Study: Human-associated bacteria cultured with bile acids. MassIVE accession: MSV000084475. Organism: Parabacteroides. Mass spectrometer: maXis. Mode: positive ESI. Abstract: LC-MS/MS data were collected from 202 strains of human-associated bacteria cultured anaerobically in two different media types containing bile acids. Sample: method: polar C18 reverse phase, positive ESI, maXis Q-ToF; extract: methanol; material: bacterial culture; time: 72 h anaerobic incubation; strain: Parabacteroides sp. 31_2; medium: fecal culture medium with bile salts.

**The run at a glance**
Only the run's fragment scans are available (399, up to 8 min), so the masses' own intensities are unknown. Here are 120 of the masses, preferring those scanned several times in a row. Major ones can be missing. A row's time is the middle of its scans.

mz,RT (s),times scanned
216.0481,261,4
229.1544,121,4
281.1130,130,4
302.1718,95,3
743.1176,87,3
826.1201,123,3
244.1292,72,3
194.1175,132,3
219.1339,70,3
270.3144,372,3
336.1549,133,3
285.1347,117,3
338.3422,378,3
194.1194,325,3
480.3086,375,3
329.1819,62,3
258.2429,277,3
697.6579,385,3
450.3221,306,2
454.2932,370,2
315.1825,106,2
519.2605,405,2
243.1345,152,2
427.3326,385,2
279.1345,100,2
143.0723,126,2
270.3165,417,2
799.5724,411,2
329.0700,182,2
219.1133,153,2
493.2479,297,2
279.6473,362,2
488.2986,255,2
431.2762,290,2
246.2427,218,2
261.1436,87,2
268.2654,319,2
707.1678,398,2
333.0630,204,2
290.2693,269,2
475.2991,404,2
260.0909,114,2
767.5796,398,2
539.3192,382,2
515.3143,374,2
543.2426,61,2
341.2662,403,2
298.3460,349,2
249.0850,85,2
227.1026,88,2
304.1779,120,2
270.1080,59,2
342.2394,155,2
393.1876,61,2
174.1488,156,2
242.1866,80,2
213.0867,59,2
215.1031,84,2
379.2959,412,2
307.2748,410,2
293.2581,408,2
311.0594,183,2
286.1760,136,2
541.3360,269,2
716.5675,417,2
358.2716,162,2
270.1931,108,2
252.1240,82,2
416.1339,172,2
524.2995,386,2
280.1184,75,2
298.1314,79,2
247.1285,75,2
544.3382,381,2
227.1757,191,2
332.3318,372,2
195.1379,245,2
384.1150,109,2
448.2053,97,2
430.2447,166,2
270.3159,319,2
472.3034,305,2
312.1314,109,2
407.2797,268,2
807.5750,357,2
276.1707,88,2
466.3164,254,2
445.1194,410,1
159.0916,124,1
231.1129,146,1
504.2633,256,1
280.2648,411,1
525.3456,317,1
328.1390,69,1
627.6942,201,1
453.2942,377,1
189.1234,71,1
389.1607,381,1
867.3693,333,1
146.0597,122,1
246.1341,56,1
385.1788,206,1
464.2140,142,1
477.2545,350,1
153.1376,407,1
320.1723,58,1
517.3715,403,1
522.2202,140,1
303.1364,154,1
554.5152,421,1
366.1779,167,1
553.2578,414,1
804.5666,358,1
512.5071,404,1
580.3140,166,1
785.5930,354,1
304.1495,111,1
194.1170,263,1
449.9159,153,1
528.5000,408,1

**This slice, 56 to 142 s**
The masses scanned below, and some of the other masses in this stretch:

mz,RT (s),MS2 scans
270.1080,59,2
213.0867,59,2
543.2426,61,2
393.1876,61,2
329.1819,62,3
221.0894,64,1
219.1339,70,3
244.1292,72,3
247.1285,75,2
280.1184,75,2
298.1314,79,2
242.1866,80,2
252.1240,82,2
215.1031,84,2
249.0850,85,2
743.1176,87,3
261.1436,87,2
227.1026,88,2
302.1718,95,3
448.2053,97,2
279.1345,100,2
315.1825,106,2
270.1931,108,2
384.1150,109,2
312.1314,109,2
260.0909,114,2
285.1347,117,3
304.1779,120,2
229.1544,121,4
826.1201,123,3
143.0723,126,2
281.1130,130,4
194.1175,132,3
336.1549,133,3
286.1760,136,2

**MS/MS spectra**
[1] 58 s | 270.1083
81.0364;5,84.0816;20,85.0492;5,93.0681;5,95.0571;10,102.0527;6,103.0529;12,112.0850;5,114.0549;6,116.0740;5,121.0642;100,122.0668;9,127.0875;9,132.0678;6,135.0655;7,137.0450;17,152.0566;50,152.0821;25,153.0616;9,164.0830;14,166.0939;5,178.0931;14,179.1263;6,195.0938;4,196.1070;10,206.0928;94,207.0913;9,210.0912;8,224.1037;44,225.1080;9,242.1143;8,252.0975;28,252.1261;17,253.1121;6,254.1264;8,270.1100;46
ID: Ion formula C11H16N3O5+; adduct and structure open. (p = 0.97). Class: Carboxylic acids and derivatives. This scan alone may not settle the call.
Peak formulas, by exact mass:
  103.0529 C8H7+
  114.0549 C5H8NO2+
  121.0642 C8H9O+
  135.0655 C5H11O4+
  137.0450 C4H9O5+
  152.0566 C7H8N2O2+•
  152.0821 C7H10N3O+
  164.0830 C10H12O2+•
  196.1070 C9H14N3O2+ (C2H2O3 lost)
  206.0928 C10H12N3O2+ (CH2O2 + H2O lost)
  252.0975 C11H14N3O4+ (H2O lost)
  270.1100 precursor

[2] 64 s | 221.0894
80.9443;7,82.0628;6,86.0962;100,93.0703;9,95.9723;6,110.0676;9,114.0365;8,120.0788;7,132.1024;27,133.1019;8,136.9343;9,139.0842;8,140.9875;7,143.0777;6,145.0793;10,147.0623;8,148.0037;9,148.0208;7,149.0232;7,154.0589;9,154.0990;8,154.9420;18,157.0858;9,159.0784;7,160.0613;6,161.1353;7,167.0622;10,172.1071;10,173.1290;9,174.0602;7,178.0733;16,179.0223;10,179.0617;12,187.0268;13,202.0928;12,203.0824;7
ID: C9H14N2NaO3+; most likely C9H14N2O3 as [M+Na]+. No structure assigned. Another ion of the same compound would help confirm this. (p = 0.72).
Peak formulas, by exact mass:
  82.0628 C3H9NNa+
  86.0962 C5H12N+
  93.0703 C7H9+
  120.0788 C6H11NNa+
  139.0842 C5H12N2NaO+ (C4H2O2 lost)
  157.0858 C8H13O3+ (CHN2Na lost)

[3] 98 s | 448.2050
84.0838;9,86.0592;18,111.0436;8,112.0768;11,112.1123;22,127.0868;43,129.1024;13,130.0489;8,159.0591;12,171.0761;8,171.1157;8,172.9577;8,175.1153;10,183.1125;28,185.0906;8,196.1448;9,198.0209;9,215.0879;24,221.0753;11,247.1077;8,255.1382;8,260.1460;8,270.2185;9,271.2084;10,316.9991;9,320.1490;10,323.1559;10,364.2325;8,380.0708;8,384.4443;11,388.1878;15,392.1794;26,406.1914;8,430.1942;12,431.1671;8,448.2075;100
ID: Mass differences fit H2O to 430.1942, C2H2O to 406.1914. Small ions: 171.1157 C13H15+, 130.0489 C5H8NO3+, 129.1024 C6H13N2O+, 127.0868 C6H11N2O+, 112.1123 C7H14N+, 86.0592 C4H8NO+.

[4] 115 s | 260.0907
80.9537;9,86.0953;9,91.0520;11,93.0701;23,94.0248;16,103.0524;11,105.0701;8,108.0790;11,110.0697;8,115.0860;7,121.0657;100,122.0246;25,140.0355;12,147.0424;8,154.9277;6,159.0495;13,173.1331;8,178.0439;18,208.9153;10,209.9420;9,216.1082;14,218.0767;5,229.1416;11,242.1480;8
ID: Ion formula C14H14NO4+; adduct and structure open. This scan alone may not settle the call.

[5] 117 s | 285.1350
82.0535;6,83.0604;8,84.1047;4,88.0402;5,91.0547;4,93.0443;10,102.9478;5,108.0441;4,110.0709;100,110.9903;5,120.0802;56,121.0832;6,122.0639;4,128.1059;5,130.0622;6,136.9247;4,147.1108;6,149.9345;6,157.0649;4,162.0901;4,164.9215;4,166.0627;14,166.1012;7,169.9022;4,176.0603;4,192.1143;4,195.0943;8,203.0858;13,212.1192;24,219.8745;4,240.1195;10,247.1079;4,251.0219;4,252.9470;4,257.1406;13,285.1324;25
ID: Best ion formula, uncertain: C15H17N4O2+. (p = 0.58). Class: Carboxylic acids and derivatives.
Peak formulas, by exact mass:
  83.0604 C4H7N2+
  91.0547 C7H7+
  93.0443 C5H5N2+
  110.0709 C5H8N3+
  120.0802 C8H10N+
  157.0649 C11H9O+
  162.0901 C10H12NO+
  285.1324 precursor
Chance of each structure for C15H16N4O2 [M+H]+:
  39% CYCLO(-HIS-PHE), O=C1NC(Cc2cnc[nH]2)C(=O)NC1Cc1ccccc1
  61% none of these

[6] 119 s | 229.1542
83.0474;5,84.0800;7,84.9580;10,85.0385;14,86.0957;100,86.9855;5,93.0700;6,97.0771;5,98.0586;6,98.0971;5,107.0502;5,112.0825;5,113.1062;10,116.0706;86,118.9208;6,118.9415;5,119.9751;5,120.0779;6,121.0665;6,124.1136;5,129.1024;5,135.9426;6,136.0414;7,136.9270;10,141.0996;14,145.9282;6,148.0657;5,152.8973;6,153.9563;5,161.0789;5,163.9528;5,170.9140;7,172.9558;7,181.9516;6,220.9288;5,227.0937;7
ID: C11H21N2O3+; most likely C11H20N2O3 as [M+H]+. No structure assigned. (p = 0.82).
Peak formulas, by exact mass:
  84.0800 C5H10N+
  85.0385 C3H5N2O+
  86.0957 C5H12N+
  93.0700 C7H9+
  98.0971 C6H12N+
  113.1062 C6H13N2+
  116.0706 C5H10NO2+
  129.1024 C6H13N2O+

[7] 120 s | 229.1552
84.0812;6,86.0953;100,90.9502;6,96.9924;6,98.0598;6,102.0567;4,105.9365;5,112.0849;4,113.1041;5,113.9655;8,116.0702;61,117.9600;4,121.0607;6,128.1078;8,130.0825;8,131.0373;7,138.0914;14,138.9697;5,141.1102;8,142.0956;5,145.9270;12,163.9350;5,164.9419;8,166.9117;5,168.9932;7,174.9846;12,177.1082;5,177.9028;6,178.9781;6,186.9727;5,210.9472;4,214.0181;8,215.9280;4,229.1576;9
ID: C11H21N2O3+; most likely C11H20N2O3 as [M+H]+. No structure assigned. (p = 0.81). Class: Carboxylic acids and derivatives.
Peak formulas, by exact mass:
  84.0812 C5H10N+
  86.0953 C5H12N+
  96.9924 C4HO3+
  98.0598 C5H8NO+
  116.0702 C5H10NO2+
  121.0607 C3H9N2O3+
  138.0914 C8H12NO+ (C3H9NO2 lost)
Chance of each structure for C11H20N2O3 [M+H]+:
  7% Leucylproline, CC(C)CC(N)C(=O)N1CCCC1C(=O)O
  4% H-Ile-Pro-OH, CCC(C)C(N)C(=O)N1CCCC1C(=O)O
  89% none of these

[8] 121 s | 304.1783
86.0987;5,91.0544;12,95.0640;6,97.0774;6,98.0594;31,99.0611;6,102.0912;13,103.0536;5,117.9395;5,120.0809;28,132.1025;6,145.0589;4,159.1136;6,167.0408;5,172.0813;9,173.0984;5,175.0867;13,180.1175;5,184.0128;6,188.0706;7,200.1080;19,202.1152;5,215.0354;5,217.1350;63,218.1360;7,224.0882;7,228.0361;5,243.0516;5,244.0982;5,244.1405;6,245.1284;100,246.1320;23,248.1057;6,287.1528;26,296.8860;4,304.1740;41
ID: C15H22N5O2+; most likely C15H21N5O2 as [M+H]+. No structure assigned. This scan alone may not settle the call. (p = 0.71).
Peak formulas, by exact mass:
  91.0544 C7H7+
  98.0594 C5H8NO+
  102.0912 C5H12NO+
  103.0536 C8H7+
  120.0809 C8H10N+
  175.0867 C10H11N2O+
  188.0706 C11H10NO2+
  245.1284 C14H17N2O2+ (CH5N3 lost)
  304.1740 precursor
Chance of each structure for C15H21N5O2 [M+H]+:
  18% N=C(N)NCCCC1NC(=O)C(Cc2ccccc2)NC1=O
  82% none of these

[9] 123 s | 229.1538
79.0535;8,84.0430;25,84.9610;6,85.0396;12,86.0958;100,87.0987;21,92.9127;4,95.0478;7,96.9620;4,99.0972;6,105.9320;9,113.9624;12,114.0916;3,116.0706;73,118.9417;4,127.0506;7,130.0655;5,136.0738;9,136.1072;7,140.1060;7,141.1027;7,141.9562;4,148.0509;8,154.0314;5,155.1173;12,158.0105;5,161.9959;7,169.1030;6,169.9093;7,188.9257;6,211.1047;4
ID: [M+H]+ of C11H20N2O3; a weak lead is H-Ile-Pro-OH, CCC(C)C(N)C(=O)N1CCCC1C(=O)O or something close to it. (p = 0.56). Class: Carboxylic acids and derivatives.
Peak formulas, by exact mass:
  79.0535 C6H7+
  85.0396 C3H5N2O+
  86.0958 C5H12N+
  116.0706 C5H10NO2+
  127.0506 C5H7N2O2+
  130.0655 C9H8N+
  140.1060 C8H14NO+ (C3H7NO2 lost)
  141.1027 C7H13N2O+ (C4H8O2 lost)
  155.1173 C8H15N2O+ (C3H6O2 lost)
Chance of each structure for C11H20N2O3 [M+H]+:
  23% H-Ile-Pro-OH, CCC(C)C(N)C(=O)N1CCCC1C(=O)O
  6% Leucylproline, CC(C)CC(N)C(=O)N1CCCC1C(=O)O
  71% none of these

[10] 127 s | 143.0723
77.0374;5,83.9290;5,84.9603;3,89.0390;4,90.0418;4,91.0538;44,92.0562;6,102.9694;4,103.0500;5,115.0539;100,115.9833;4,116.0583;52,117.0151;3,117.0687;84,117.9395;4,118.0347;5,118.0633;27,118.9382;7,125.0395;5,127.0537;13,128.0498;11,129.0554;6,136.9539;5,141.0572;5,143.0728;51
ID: Small ions: 128.0498 C9H6N+, 127.0537 C10H7+, 115.0539 C9H7+.

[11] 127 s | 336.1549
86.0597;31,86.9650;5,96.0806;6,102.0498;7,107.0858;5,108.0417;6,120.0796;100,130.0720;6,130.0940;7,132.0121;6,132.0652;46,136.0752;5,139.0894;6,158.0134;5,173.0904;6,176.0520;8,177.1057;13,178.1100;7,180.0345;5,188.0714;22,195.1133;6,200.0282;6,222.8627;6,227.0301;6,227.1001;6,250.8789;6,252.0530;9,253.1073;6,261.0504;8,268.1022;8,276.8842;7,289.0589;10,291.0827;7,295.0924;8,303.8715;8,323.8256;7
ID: Best ion formula, uncertain: C16H22N3O5+. (p = 0.55).
Peak formulas, by exact mass:
  86.0597 C4H8NO+
  96.0806 C6H10N+
  107.0858 C8H11+
  120.0796 C8H10N+
  132.0652 C5H10NO3+
  136.0752 C8H10NO+
  195.1133 C10H15N2O2+
  253.1073 C13H17O5+ (C3H5N3 lost)
Chance of each structure for C16H21N3O5 [M+H]+:
  11% NC(Cc1ccccc1)C(=O)NCC(=O)N1CC(O)CC1C(=O)O (in silico)
  89% none of these

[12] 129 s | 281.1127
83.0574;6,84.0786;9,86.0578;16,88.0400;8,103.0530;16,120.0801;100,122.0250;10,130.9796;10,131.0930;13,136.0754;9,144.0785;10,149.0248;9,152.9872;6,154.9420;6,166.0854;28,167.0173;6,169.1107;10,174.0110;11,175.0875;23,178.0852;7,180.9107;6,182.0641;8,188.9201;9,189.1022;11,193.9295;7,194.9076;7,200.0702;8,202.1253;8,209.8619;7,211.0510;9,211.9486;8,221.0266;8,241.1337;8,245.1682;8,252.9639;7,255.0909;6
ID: [M+H]+ of C13H16N2O5; a weak lead is Asp-Phe, NC(CC(=O)O)C(=O)NC(Cc1ccccc1)C(=O)O or something close to it. (p = 0.56).
Peak formulas, by exact mass:
  103.0530 C8H7+
  120.0801 C8H10N+
  136.0754 C8H10NO+
  166.0854 C9H12NO2+
  178.0852 C10H12NO2+
  189.1022 C11H13N2O+ (C2H4O4 lost)
  200.0702 C12H10NO2+

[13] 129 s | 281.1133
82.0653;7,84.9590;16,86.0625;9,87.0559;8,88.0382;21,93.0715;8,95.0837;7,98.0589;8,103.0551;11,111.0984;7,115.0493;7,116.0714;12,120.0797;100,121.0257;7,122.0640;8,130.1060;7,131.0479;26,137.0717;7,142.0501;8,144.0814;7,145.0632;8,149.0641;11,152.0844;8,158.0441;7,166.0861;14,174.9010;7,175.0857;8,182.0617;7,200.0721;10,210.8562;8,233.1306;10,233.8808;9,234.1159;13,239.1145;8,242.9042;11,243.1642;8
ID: [M+H]+ of C13H16N2O5; a weak lead is Asp-Phe, NC(CC(=O)O)C(=O)NC(Cc1ccccc1)C(=O)O or something close to it. (p = 0.56). Class: Carboxylic acids and derivatives.
Peak formulas, by exact mass:
  82.0653 C5H8N+
  87.0559 C3H7N2O+
  88.0382 C3H6NO2+
  98.0589 C5H8NO+
  115.0493 C4H7N2O2+
  120.0797 C8H10N+
  131.0479 C9H7O+
  142.0501 C6H8NO3+
  158.0441 C6H8NO4+
  166.0861 C9H12NO2+
  175.0857 C10H11N2O+

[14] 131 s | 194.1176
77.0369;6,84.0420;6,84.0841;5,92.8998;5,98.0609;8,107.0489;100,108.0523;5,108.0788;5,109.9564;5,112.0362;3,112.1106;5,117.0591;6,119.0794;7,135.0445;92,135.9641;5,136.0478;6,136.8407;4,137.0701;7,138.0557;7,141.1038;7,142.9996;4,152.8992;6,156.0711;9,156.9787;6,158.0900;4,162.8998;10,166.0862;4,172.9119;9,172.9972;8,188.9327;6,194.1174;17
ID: Ion formula C11H16NO2+; adduct and structure open. This scan alone may not settle the call. (p = 0.98).
Peak formulas, by exact mass:
  107.0489 C7H7O+ (C4H9NO lost)
  135.0445 C8H7O2+ (C3H9N lost)
  166.0862 C9H12NO2+ (C2H4 lost)
  194.1174 precursor
Chance of each structure:
  13% (4-carboxyphenyl)methyl-trimethylazanium, C[N+](C)(C)Cc1ccc(C(=O)O)cc1 as [M]+
  3% 2-phenyl-2-(trimethylazaniumyl)acetate, C[N+](C)(C)C(C(=O)[O-])c1ccccc1 as [M+H]+
  3% C[N+](C)(C)CC(=O)c1ccc(O)cc1 as [M]+ (in silico)
  81% none of these

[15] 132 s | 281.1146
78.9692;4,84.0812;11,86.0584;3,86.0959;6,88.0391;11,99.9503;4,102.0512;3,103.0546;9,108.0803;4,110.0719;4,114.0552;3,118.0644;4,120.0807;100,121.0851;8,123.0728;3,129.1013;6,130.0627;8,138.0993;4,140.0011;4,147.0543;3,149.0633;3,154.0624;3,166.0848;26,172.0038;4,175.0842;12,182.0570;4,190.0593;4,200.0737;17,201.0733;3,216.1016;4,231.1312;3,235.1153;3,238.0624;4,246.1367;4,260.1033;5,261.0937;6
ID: [M+H]+ of C13H16N2O5; a weak lead is Asp-Phe, NC(CC(=O)O)C(=O)NC(Cc1ccccc1)C(=O)O or something close to it. (p = 0.56). Class: Carboxylic acids and derivatives.
Peak formulas, by exact mass:
  84.0812 C5H10N+
  86.0959 C5H12N+
  88.0391 C3H6NO2+
  103.0546 C8H7+
  120.0807 C8H10N+
  129.1013 C6H13N2O+
  166.0848 C9H12NO2+

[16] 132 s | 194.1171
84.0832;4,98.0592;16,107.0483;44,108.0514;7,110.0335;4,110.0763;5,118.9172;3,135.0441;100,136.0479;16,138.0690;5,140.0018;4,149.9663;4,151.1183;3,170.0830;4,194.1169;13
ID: Ion formula C11H16NO2+; adduct and structure open. This scan alone may not settle the call. (p = 0.97).
Peak formulas, by exact mass:
  98.0592 C5H8NO+ (C6H8O lost)
  107.0483 C7H7O+ (C4H9NO lost)
  135.0441 C8H7O2+ (C3H9N lost)
  194.1169 precursor

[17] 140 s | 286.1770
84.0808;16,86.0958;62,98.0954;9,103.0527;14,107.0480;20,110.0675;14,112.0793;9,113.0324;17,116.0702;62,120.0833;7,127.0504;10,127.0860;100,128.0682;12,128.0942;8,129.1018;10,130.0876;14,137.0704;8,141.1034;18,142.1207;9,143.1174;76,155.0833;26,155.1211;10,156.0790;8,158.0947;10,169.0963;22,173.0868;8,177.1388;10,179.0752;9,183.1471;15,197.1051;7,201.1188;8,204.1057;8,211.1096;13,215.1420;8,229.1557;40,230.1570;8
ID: C13H24N3O4+; most likely C13H23N3O4 as [M+H]+. No structure assigned. (p = 0.82). Class: Carboxylic acids and derivatives.
Peak formulas, by exact mass:
  84.0808 C5H10N+
  86.0958 C5H12N+
  98.0954 C6H12N+
  107.0480 C7H7O+
  116.0702 C5H10NO2+
  127.0504 C5H7N2O2+
  127.0860 C6H11N2O+
  129.1018 C6H13N2O+
  137.0704 C7H9N2O+
  143.1174 C7H15N2O+
  169.0963 C8H13N2O2+
  177.1388 C11H17N2+
Chance of each structure for C13H23N3O4 [M+H]+:
  19% CC(C)CC(N)C(=O)NCC(=O)N1CCCC1C(=O)O
  15% Ile-Gly-Pro, CCC(C)C(N)C(=O)NCC(=O)N1CCCC1C(=O)O
  8% Gly-Leu-Pro, CC(C)CC(NC(=O)CN)C(=O)N1CCCC1C(=O)O
  7% Gly-Ile-Pro, CCC(C)C(NC(=O)CN)C(=O)N1CCCC1C(=O)O
  51% none of these

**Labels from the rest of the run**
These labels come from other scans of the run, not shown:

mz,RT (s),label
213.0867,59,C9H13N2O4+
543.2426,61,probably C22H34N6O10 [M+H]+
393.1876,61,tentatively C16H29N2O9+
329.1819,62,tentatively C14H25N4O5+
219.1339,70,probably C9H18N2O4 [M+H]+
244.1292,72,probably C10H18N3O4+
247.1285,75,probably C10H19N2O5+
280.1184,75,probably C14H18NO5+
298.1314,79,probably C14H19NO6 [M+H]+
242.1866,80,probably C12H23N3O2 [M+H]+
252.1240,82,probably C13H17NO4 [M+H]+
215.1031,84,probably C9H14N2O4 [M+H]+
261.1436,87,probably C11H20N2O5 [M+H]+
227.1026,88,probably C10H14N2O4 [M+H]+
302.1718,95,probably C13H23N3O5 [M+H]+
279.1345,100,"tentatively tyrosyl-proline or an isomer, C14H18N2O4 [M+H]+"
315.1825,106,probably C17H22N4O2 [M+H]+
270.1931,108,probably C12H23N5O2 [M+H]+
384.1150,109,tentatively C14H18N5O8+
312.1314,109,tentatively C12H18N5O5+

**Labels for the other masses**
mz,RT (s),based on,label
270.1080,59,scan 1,probably C11H16N3O5+
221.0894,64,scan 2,probably C9H14N2O3 [M+Na]+
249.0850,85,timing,probably [M+Na]+ of the molecule that gives 227.1026 (C10H14N2O4)
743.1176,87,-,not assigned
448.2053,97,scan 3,not assigned
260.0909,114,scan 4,probably C14H14NO4+
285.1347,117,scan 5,tentatively C15H17N4O2+
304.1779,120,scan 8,probably C15H21N5O2 [M+H]+
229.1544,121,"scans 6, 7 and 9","tentatively H-Ile-Pro-OH or an isomer, C11H20N2O3 [M+H]+"
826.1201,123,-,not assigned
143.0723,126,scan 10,not assigned
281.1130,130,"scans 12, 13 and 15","tentatively Asp-Phe or an isomer, C13H16N2O5 [M+H]+"
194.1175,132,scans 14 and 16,probably C11H16NO2+
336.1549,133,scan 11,tentatively C16H22N3O5+
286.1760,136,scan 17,probably C13H23N3O4 [M+H]+

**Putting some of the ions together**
- At 88 s, 2 masses probably come from one molecule, C10H14N2O4: 227.1026 [M+H]+ and 249.0850 [M+Na]+.